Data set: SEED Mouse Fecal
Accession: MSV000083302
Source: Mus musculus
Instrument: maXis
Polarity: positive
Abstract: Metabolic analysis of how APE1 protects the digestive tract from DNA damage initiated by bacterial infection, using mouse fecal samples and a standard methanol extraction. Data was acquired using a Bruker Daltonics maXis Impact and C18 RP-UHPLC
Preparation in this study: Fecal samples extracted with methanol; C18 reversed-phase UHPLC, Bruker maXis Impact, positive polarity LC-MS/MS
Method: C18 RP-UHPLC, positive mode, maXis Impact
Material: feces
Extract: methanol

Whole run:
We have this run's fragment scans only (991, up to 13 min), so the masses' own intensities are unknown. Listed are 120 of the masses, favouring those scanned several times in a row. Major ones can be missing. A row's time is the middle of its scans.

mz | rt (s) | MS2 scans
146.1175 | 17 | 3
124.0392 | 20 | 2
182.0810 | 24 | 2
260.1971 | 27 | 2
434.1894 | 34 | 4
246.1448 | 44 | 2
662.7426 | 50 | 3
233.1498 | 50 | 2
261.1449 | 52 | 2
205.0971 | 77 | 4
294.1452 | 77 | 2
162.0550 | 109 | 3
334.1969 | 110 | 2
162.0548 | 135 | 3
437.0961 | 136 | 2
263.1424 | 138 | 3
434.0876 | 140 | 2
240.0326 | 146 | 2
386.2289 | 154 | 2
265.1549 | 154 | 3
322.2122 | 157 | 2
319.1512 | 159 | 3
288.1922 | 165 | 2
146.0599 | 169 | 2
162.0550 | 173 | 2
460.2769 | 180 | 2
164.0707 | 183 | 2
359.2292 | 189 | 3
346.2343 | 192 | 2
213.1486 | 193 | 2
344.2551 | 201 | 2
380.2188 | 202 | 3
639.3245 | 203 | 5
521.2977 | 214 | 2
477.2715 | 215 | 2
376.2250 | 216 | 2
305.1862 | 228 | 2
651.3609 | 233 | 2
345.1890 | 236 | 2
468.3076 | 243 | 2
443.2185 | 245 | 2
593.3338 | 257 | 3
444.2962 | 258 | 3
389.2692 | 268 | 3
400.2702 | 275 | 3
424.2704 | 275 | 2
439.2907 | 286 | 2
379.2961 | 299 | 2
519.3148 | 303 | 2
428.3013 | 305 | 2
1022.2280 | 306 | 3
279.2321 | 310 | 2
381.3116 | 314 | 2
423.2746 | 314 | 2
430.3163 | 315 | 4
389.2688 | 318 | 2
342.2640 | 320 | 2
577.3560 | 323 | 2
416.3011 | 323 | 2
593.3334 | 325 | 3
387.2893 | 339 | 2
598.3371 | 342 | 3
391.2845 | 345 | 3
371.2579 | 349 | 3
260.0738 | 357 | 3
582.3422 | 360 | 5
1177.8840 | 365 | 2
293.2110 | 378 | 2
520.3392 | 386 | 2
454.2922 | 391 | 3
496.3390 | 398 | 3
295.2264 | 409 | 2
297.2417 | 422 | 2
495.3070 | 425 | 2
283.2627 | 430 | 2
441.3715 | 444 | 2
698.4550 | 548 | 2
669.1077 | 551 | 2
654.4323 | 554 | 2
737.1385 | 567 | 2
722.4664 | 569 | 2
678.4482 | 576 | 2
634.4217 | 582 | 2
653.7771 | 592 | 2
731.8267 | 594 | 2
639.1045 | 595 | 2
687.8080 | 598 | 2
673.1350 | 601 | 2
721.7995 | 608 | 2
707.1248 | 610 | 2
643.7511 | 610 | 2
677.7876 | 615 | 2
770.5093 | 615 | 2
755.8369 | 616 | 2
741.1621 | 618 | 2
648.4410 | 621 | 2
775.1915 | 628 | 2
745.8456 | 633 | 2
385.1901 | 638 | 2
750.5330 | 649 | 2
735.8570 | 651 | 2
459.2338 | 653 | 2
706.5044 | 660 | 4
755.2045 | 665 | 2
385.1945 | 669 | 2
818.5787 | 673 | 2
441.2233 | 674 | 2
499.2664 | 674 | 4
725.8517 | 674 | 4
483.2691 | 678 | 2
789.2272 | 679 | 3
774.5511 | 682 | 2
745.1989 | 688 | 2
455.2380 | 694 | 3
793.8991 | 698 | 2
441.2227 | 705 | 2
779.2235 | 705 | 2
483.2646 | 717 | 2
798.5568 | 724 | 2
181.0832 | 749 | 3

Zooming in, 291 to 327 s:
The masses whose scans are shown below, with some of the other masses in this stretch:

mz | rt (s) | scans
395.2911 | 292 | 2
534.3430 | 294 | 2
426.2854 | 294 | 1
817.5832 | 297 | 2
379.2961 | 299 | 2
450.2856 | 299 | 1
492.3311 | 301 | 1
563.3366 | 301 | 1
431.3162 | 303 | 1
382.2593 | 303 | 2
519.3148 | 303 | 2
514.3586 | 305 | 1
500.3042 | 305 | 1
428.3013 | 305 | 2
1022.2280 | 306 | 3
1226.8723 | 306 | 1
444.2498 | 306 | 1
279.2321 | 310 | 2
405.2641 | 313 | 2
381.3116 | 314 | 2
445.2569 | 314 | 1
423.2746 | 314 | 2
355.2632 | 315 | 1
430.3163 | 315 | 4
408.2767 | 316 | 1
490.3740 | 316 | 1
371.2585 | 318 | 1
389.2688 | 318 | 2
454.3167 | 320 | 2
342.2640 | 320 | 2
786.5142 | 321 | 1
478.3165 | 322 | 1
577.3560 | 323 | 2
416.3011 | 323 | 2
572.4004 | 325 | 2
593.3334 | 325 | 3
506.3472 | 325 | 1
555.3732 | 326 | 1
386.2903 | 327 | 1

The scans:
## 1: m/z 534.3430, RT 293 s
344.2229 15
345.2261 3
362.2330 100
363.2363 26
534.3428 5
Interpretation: Ranked ion formulas (unconfirmed): C30H48NO7+, score 0.81. Top candidate: [M+H]+ of C30H47NO7. Under C30H48NO7+: assigned product ions: 362.2330 C21H32NO4+, 344.2229 C21H30NO3+.

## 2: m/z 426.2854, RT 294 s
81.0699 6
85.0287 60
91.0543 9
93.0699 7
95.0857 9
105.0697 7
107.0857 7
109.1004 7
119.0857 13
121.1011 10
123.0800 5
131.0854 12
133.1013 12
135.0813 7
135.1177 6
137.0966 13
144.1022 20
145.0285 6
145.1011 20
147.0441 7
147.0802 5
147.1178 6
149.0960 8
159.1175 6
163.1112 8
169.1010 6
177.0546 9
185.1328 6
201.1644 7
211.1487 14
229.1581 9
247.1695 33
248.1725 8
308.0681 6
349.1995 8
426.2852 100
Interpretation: Fragments are those of a acylcarnitine. Mass fits CAR 16:3;O2, C23H39NO6, as [M+H]+.
Peaks: 81.0699: C6H9+; 85.0287: C4H5O2+; 91.0543: C7H7+; 93.0699: C7H9+; 95.0857: C7H11+; 105.0697: C8H9+; 107.0857: C8H11+; 109.1004: C8H13+; 119.0857: C9H11+; 121.1011: C9H13+; 123.0800: C8H11O+; 131.0854: C10H11+; 133.1013: C10H13+; 135.0813: C9H11O+; 135.1177: C10H15+; 137.0966: C9H13O+; 144.1022: C7H14NO2+; 145.0285: C9H5O2+; 145.1011: C11H13+; 147.0441: C9H7O2+; 147.0802: C10H11O+; 149.0960: C10H13O+; 159.1175: C12H15+; 163.1112: C11H15O+; 169.1010: C13H13+; 177.0546: C10H9O3+; 185.1328: C14H17+; 201.1644: C15H21+; 211.1487: C16H19+; 229.1581: C16H21O+; 247.1695: C16H23O2+ loss of C7H17NO4; 349.1995: C20H29O5+; 426.2852: C23H40NO6+ (precursor)

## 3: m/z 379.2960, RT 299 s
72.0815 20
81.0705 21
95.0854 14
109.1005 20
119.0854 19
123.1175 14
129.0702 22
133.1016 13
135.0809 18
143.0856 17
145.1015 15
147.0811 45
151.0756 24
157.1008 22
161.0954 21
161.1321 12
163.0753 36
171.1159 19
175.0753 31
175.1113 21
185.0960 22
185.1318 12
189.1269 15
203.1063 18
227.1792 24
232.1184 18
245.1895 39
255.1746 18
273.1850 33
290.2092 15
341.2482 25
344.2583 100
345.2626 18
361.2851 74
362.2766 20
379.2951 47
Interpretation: Ion C22H39N2O3+, likely [M+H]+ of C22H38N2O3; structure open.
Peaks: 72.0815: C4H10N+; 81.0705: C6H9+; 95.0854: C7H11+; 109.1005: C8H13+; 119.0854: C9H11+; 123.1175: C9H15+; 129.0702: C10H9+; 133.1016: C10H13+; 135.0809: C9H11O+; 143.0856: C11H11+; 145.1015: C11H13+; 147.0811: C10H11O+; 151.0756: C9H11O2+; 157.1008: C12H13+; 161.0954: C11H13O+; 161.1321: C12H17+; 163.0753: C10H11O2+; 171.1159: C13H15+; 175.0753: C11H11O2+; 175.1113: C12H15O+; 185.0960: C13H13O+; 185.1318: C14H17+; 189.1269: C13H17O+ loss of C9H22N2O2; 203.1063: C13H15O2+; 245.1895: C17H25O+ loss of C5H14N2O2; 344.2583: C22H34NO2+ loss of H2O + NH3; 361.2851: C22H37N2O2+ loss of H2O; 379.2951: C22H39N2O3+ (precursor)

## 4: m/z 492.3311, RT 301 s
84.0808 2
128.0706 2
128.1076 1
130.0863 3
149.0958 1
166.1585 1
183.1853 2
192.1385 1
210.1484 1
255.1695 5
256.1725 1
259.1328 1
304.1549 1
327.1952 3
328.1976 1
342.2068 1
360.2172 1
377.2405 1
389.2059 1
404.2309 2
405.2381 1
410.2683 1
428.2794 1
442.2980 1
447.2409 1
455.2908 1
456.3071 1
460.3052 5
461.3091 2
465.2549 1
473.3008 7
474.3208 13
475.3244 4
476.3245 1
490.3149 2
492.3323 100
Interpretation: Tentative composition C28H46NO6+.

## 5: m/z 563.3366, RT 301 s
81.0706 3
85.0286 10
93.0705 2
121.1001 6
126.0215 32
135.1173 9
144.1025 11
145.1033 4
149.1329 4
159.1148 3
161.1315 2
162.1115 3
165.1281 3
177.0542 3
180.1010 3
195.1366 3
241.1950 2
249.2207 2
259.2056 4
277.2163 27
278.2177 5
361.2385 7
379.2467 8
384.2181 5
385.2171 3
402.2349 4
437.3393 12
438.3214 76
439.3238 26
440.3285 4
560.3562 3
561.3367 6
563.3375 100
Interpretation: Tentative composition C27H51N2O8S+.
Ranked candidates for C27H50N2O8S [M+H]+: 0.18 C[N+](C)(C)CC(CC(=O)[O-])OC(=O)CCCCCCCC=CCCCCCCCC(=O)NCCS(=O)(=O)O (in silico); 0.82 something else
Peaks: 85.0286: C4H5O2+; 121.1001: C9H13+; 126.0215: C2H8NO3S+; 135.1173: C10H15+; 144.1025: C7H14NO2+; 149.1329: C11H17+; 165.1281: C11H17O+; 259.2056: C18H27O+; 277.2163: C18H29O2+; 361.2385: C19H37O4S+; 379.2467: C22H35O5+; 384.2181: C20H34NO4S+ loss of C7H17NO4; 438.3214: C25H44NO5+ loss of C2H7NO3S; 563.3375: C27H51N2O8S+ (precursor)

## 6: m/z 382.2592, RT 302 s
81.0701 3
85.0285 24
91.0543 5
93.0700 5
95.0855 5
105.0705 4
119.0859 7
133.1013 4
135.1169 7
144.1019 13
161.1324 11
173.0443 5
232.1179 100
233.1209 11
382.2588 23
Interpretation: Ion C21H36NO5+, likely [M+H]+ of C21H35NO5; structure open. Class: Fatty Acyls.
Peaks: 85.0285: C4H5O2+; 91.0543: C7H7+; 93.0700: C7H9+; 95.0855: C7H11+; 105.0705: C8H9+; 119.0859: C9H11+; 135.1169: C10H15+; 144.1019: C7H14NO2+; 161.1324: C12H17+; 173.0443: C7H9O5+; 232.1179: C10H18NO5+ loss of C11H18; 382.2588: C21H36NO5+ (precursor)

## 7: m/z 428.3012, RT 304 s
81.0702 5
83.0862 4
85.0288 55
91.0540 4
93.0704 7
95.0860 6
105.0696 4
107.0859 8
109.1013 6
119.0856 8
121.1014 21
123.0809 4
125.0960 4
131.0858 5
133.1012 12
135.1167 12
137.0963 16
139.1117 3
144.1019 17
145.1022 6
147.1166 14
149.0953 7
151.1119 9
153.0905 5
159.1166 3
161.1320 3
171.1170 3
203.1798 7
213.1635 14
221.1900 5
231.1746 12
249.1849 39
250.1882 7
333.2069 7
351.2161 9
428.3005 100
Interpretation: [M+H]+ of CAR 16:2;O2, C23H41NO6 (rule-based lipid annotation).
Peaks: 81.0702: C6H9+; 83.0862: C6H11+; 85.0288: C4H5O2+; 91.0540: C7H7+; 93.0704: C7H9+; 95.0860: C7H11+; 105.0696: C8H9+; 107.0859: C8H11+; 109.1013: C8H13+; 119.0856: C9H11+; 121.1014: C9H13+; 123.0809: C8H11O+; 125.0960: C8H13O+; 131.0858: C10H11+; 133.1012: C10H13+; 135.1167: C10H15+; 137.0963: C9H13O+; 139.1117: C9H15O+; 144.1019: C7H14NO2+; 147.1166: C11H15+; 149.0953: C10H13O+; 151.1119: C10H15O+; 153.0905: C9H13O2+; 159.1166: C12H15+; 161.1320: C12H17+; 171.1170: C13H15+; 203.1798: C15H23+; 213.1635: C16H21+; 221.1900: C15H25O+; 231.1746: C16H23O+; 249.1849: C16H25O2+ loss of C7H17NO4; 333.2069: C20H29O4+; 351.2161: C20H31O5+; 428.3005: C23H42NO6+ (precursor)

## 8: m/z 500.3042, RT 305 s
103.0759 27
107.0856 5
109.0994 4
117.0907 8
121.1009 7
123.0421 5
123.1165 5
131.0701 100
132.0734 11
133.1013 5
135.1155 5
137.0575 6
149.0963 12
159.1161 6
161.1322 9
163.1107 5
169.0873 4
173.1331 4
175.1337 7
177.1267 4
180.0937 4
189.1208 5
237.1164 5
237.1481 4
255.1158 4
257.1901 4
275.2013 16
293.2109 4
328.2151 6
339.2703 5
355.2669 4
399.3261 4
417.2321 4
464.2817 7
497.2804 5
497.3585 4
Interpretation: Tentative composition C26H46NO6S+.
Peaks: 103.0759: C5H11O2+; 107.0856: C8H11+; 117.0907: C6H13O2+; 121.1009: C9H13+; 123.1165: C9H15+; 131.0701: C6H11O3+; 133.1013: C10H13+; 149.0963: C10H13O+; 159.1161: C12H15+; 161.1322: C12H17+; 163.1107: C11H15O+; 173.1331: C13H17+; 177.1267: C12H17O+; 237.1164: C10H21O4S+; 255.1158: C20H15+; 257.1901: C18H25O+; 275.2013: C18H27O2+; 293.2109: C18H29O3+; 339.2703: C21H39OS+ loss of C5H7NO5; 464.2817: C26H42NO4S+ loss of 2 H2O

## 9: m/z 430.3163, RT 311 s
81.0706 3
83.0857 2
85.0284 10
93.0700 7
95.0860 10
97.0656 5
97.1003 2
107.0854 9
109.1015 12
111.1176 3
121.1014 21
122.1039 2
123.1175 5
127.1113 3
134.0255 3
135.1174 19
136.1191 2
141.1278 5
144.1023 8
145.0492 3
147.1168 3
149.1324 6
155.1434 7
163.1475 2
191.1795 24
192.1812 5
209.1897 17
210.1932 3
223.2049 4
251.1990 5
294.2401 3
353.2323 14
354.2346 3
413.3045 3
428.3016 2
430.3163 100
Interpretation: acylcarnitine; CAR 16:1;O2; C23H43NO6; [M+H]+.
Peaks: 81.0706: C6H9+; 83.0857: C6H11+; 85.0284: C4H5O2+; 93.0700: C7H9+; 95.0860: C7H11+; 97.0656: C6H9O+; 97.1003: C7H13+; 107.0854: C8H11+; 109.1015: C8H13+; 111.1176: C8H15+; 121.1014: C9H13+; 123.1175: C9H15+; 127.1113: C8H15O+; 135.1174: C10H15+; 141.1278: C9H17O+; 144.1023: C7H14NO2+; 145.0492: C6H9O4+; 147.1168: C11H15+; 149.1324: C11H17+; 155.1434: C10H19O+; 163.1475: C12H19+; 191.1795: C14H23+; 209.1897: C14H25O+; 223.2049: C15H27O+; 251.1990: C16H27O2+ loss of C7H17NO4; 353.2323: C20H33O5+; 430.3163: C23H44NO6+ (precursor)

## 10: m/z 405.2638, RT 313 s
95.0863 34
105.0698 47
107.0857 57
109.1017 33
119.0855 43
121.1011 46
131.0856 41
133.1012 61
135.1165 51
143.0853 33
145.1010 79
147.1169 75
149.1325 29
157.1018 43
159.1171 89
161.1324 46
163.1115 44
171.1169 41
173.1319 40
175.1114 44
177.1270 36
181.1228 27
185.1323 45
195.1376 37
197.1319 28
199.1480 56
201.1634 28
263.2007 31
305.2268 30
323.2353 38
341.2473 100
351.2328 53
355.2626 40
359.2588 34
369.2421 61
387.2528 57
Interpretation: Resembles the [M+H-2H2O]+ spectrum of 1beta,3alpha,7alpha-Trihydroxy-5beta-cholan-24-oic Acid (CC(CCC(=O)O)C1CCC2C3C(O)CC4CC(O)CC(O)C4(C)C3CCC12C, m/z 373.2737); the precursor differs by +O2. That gives C24H37O5+. The formula is firmer than the structure.
Peaks: 95.0863: C7H11+; 105.0698: C8H9+; 107.0857: C8H11+; 109.1017: C8H13+; 119.0855: C9H11+; 121.1011: C9H13+; 131.0856: C10H11+; 133.1012: C10H13+; 135.1165: C10H15+; 143.0853: C11H11+; 145.1010: C11H13+; 147.1169: C11H15+; 149.1325: C11H17+; 157.1018: C12H13+; 159.1171: C12H15+; 161.1324: C12H17+; 163.1115: C11H15O+; 171.1169: C13H15+; 173.1319: C13H17+; 175.1114: C12H15O+; 177.1270: C12H17O+; 181.1228: C11H17O2+; 185.1323: C14H17+; 195.1376: C12H19O2+; 197.1319: C15H17+; 199.1480: C15H19+; 201.1634: C15H21+; 351.2328: C24H31O2+ loss of 3 H2O; 369.2421: C24H33O3+ loss of 2 H2O; 387.2528: C24H35O4+ loss of H2O

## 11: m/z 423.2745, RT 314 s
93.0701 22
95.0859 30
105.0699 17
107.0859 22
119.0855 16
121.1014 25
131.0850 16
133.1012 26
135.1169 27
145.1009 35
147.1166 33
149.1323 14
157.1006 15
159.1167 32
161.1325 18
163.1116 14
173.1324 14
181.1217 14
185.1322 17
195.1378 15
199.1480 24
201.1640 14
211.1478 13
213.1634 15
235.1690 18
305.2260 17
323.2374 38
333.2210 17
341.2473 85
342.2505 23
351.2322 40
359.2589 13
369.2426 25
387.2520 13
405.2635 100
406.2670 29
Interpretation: Level 3: related to the [M+H]+ ion of 12-Ketolithocholic acid, CC(CCC(=O)O)C1CCC2C3CCC4CC(O)CCC4(C)C3CC(=O)C12C, with +O2 (+31.9898 Da). So [M+H]+ of C24H38O6. The link is tentative.
Peaks: 93.0701: C7H9+; 95.0859: C7H11+; 105.0699: C8H9+; 107.0859: C8H11+; 119.0855: C9H11+; 121.1014: C9H13+; 131.0850: C10H11+; 133.1012: C10H13+; 135.1169: C10H15+; 145.1009: C11H13+; 147.1166: C11H15+; 149.1323: C11H17+; 157.1006: C12H13+; 159.1167: C12H15+; 161.1325: C12H17+; 173.1324: C13H17+; 181.1217: C11H17O2+; 185.1322: C14H17+; 195.1378: C12H19O2+; 199.1480: C15H19+; 201.1640: C15H21+; 213.1634: C16H21+; 341.2473: C23H33O2+; 351.2322: C24H31O2+; 359.2589: C23H35O3+ loss of CH2O2 + H2O; 369.2426: C24H33O3+ loss of 3 H2O; 387.2520: C24H35O4+ loss of 2 H2O; 405.2635: C24H37O5+ loss of H2O

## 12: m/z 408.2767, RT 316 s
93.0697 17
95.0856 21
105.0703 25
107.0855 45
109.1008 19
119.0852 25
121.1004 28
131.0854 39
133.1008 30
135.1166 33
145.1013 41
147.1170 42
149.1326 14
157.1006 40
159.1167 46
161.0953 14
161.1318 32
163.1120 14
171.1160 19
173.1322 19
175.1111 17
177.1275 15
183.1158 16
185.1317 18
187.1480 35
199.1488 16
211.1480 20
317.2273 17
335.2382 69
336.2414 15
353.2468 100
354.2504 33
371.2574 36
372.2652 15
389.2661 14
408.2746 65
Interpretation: Low-mass fragments fit 173.1322 C13H17+, 171.1160 C13H15+, 163.1120 C11H15O+, 161.1318 C12H17+, 159.1167 C12H15+, 157.1006 C12H13+, 149.1326 C11H17+, 147.1170 C11H15+, 145.1013 C11H13+, 135.1166 C10H15+, 133.1008 C10H13+, 131.0854 C10H11+, 121.1004 C9H13+, 119.0852 C9H11+, 109.1008 C8H13+, 107.0855 C8H11+, 105.0703 C8H9+, 95.0856 C7H11+, 93.0697 C7H9+.

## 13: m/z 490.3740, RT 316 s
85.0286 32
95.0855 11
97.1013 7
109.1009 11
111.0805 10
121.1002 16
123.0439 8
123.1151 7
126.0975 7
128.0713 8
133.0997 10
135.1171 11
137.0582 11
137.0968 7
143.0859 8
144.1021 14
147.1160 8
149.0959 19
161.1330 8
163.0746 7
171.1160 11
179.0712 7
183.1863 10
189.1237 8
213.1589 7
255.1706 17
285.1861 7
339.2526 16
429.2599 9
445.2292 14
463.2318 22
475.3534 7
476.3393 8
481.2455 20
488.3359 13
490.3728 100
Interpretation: Low-mass fragments fit 171.1160 C13H15+, 161.1330 C12H17+, 147.1160 C11H15+, 144.1021 C7H14NO2+, 143.0859 C11H11+, 137.0968 C9H13O+, 135.1171 C10H15+, 128.0713 C6H10NO2+, 121.1002 C9H13+, 111.0805 C7H11O+, 109.1009 C8H13+, 97.1013 C7H13+, 95.0855 C7H11+, 85.0286 C4H5O2+.

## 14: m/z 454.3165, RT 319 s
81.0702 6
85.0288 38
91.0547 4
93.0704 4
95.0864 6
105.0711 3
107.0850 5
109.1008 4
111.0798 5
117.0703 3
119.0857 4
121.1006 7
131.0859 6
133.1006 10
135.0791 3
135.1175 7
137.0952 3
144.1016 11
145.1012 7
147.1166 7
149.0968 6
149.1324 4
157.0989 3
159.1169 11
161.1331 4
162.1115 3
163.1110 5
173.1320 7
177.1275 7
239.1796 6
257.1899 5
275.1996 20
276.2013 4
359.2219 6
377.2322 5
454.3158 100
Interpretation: Fragments are those of a acylcarnitine. Mass fits CAR 18:3;O2, C25H43NO6, as [M+H]+. Only the carbons, unsaturation and extra oxygens of the chain are known.
Peaks: 81.0702: C6H9+; 85.0288: C4H5O2+; 91.0547: C7H7+; 93.0704: C7H9+; 95.0864: C7H11+; 107.0850: C8H11+; 109.1008: C8H13+; 111.0798: C7H11O+; 117.0703: C9H9+; 119.0857: C9H11+; 121.1006: C9H13+; 131.0859: C10H11+; 133.1006: C10H13+; 135.1175: C10H15+; 137.0952: C9H13O+; 144.1016: C7H14NO2+; 145.1012: C11H13+; 147.1166: C11H15+; 149.0968: C10H13O+; 149.1324: C11H17+; 159.1169: C12H15+; 161.1331: C12H17+; 162.1115: C7H16NO3+; 163.1110: C11H15O+; 173.1320: C13H17+; 177.1275: C12H17O+; 239.1796: C18H23+; 275.1996: C18H27O2+ loss of C7H17NO4; 359.2219: C22H31O4+; 377.2322: C22H33O5+; 454.3158: C25H44NO6+ (precursor)

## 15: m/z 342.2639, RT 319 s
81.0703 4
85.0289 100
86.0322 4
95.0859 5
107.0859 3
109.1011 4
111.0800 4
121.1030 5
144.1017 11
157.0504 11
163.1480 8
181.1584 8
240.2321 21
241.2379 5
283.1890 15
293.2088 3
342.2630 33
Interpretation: Fragments are those of a acylcarnitine. Mass fits CAR 12:1, C19H35NO4, as [M+H]+.
Peaks: 81.0703: C6H9+; 85.0289: C4H5O2+; 95.0859: C7H11+; 109.1011: C8H13+; 144.1017: C7H14NO2+ loss of C12H22O2; 157.0504: C7H9O4+ loss of C12H27N; 163.1480: C12H19+ loss of C7H17NO4; 181.1584: C12H21O+ loss of C7H15NO3; 240.2321: C15H30NO+ loss of C4H6O3; 283.1890: C16H27O4+ loss of C3H9N; 342.2630: C19H36NO4+ (precursor)

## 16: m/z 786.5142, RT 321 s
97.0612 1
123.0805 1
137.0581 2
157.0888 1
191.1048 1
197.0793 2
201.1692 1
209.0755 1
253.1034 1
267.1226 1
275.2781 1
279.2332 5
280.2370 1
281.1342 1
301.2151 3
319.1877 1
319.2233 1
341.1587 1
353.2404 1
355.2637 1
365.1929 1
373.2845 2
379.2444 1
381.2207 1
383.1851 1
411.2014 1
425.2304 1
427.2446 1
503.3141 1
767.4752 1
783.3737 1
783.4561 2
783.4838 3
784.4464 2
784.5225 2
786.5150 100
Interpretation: Low-mass fragments fit 123.0805 C8H11O+.

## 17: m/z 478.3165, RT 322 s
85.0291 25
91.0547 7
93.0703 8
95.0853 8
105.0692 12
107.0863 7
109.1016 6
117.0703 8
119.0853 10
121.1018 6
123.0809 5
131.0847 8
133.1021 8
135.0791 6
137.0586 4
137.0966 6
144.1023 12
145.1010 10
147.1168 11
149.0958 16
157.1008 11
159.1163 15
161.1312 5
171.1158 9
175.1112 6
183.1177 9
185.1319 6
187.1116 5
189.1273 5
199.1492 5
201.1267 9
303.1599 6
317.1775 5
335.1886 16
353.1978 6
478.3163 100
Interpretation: Tentative composition C27H44NO6+.
Peaks: 85.0291: C4H5O2+; 91.0547: C7H7+; 93.0703: C7H9+; 95.0853: C7H11+; 105.0692: C8H9+; 107.0863: C8H11+; 109.1016: C8H13+; 117.0703: C9H9+; 119.0853: C9H11+; 121.1018: C9H13+; 123.0809: C8H11O+; 131.0847: C10H11+; 137.0966: C9H13O+; 144.1023: C7H14NO2+; 145.1010: C11H13+; 147.1168: C11H15+; 149.0958: C10H13O+; 157.1008: C12H13+; 159.1163: C12H15+; 171.1158: C13H15+; 175.1112: C12H15O+; 183.1177: C14H15+; 185.1319: C14H17+; 187.1116: C13H15O+; 189.1273: C13H17O+; 201.1267: C14H17O+; 303.1599: C18H23O4+ loss of C9H21NO2; 478.3163: C27H44NO6+ (precursor)

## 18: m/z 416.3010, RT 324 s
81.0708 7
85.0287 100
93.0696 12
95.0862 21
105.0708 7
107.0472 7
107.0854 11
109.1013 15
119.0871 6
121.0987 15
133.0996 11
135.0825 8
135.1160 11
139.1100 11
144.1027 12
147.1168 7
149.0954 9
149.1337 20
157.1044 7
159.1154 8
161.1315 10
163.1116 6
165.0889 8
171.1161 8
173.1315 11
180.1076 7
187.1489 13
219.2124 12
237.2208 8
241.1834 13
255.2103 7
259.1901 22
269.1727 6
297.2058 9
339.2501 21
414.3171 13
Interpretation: Fragments are those of a acylcarnitine. Mass fits CAR 15:1;O2, C22H41NO6, as [M+H]+.
Peaks: 81.0708: C6H9+; 85.0287: C4H5O2+; 93.0696: C7H9+; 95.0862: C7H11+; 105.0708: C8H9+; 107.0854: C8H11+; 109.1013: C8H13+; 135.1160: C10H15+; 144.1027: C7H14NO2+; 147.1168: C11H15+; 149.0954: C10H13O+; 161.1315: C12H17+; 163.1116: C11H15O+; 171.1161: C13H15+; 173.1315: C13H17+; 187.1489: C14H19+; 237.2208: C16H29O+ loss of C6H13NO5; 255.2103: C19H27+; 259.1901: C14H27O4+ loss of C8H15NO2; 297.2058: C17H29O4+ loss of C5H13NO2

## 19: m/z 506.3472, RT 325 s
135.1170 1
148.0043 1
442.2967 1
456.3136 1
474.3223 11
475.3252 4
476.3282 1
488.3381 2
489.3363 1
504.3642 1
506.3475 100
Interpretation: Tentative composition C29H48NO6+.
Ranked candidates for C29H47NO6 [M+H]+: 0.16 COC12CCC(C(O)CN3CCC(CCO)CC3)C1(C)CCC1C2=CC(=O)C2CC(O)C(O)CC21C; 0.84 something else
Peaks: 135.1170: C10H15+; 442.2967: C27H40NO4+; 474.3223: C28H44NO5+ loss of CH4O; 488.3381: C29H46NO5+ loss of H2O; 506.3475: C29H48NO6+ (precursor)

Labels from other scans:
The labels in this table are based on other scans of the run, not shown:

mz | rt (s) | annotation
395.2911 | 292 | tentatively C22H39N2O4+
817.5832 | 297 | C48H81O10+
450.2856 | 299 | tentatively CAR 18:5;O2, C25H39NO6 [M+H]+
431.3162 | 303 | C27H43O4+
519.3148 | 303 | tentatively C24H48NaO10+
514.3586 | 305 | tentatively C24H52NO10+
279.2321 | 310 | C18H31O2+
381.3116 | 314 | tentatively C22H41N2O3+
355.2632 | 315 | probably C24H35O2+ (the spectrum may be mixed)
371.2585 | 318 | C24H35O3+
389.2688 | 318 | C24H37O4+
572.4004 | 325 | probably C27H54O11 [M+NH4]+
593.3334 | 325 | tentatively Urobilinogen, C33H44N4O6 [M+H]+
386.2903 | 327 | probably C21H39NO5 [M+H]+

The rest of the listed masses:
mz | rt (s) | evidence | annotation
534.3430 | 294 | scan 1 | unknown
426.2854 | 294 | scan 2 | CAR 16:3;O2, C23H39NO6 [M+H]+
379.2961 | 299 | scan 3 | probably C22H38N2O3 [M+H]+
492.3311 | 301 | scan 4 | tentatively C28H46NO6+
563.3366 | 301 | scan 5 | tentatively C27H51N2O8S+
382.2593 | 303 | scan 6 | probably C21H35NO5 [M+H]+
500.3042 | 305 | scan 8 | tentatively C26H46NO6S+
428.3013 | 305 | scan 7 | CAR 16:2;O2, C23H41NO6 [M+H]+
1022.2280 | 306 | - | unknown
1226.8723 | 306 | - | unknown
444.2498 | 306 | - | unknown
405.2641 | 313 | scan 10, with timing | probably [M+H-H2O]+ of the molecule that gives 423.2746 (C24H38O6)
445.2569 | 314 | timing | probably [M+Na]+ of the molecule that gives 423.2746 (C24H38O6)
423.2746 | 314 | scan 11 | probably C24H38O6 [M+H]+
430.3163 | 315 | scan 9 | CAR 16:1;O2, C23H43NO6 [M+H]+
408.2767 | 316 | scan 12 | unknown
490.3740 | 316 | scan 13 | unknown
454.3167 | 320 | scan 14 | CAR 18:3;O2, C25H43NO6 [M+H]+
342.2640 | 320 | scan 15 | CAR 12:1, C19H35NO4 [M+H]+
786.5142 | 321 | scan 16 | unknown
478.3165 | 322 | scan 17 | tentatively C27H44NO6+
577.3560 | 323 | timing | probably [M+Na]+ of the molecule that gives 572.4004 (C27H54O11)
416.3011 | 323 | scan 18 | CAR 15:1;O2, C22H41NO6 [M+H]+
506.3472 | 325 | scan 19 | tentatively C29H48NO6+
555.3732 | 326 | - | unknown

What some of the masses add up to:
- At 314 s, 3 masses probably come from one molecule, C24H38O6: 423.2746 [M+H]+, 445.2569 [M+Na]+ and 405.2641 [M+H-H2O]+.
- At 325 s, 2 masses probably come from one molecule, C27H54O11: 572.4004 [M+NH4]+ and 577.3560 [M+Na]+.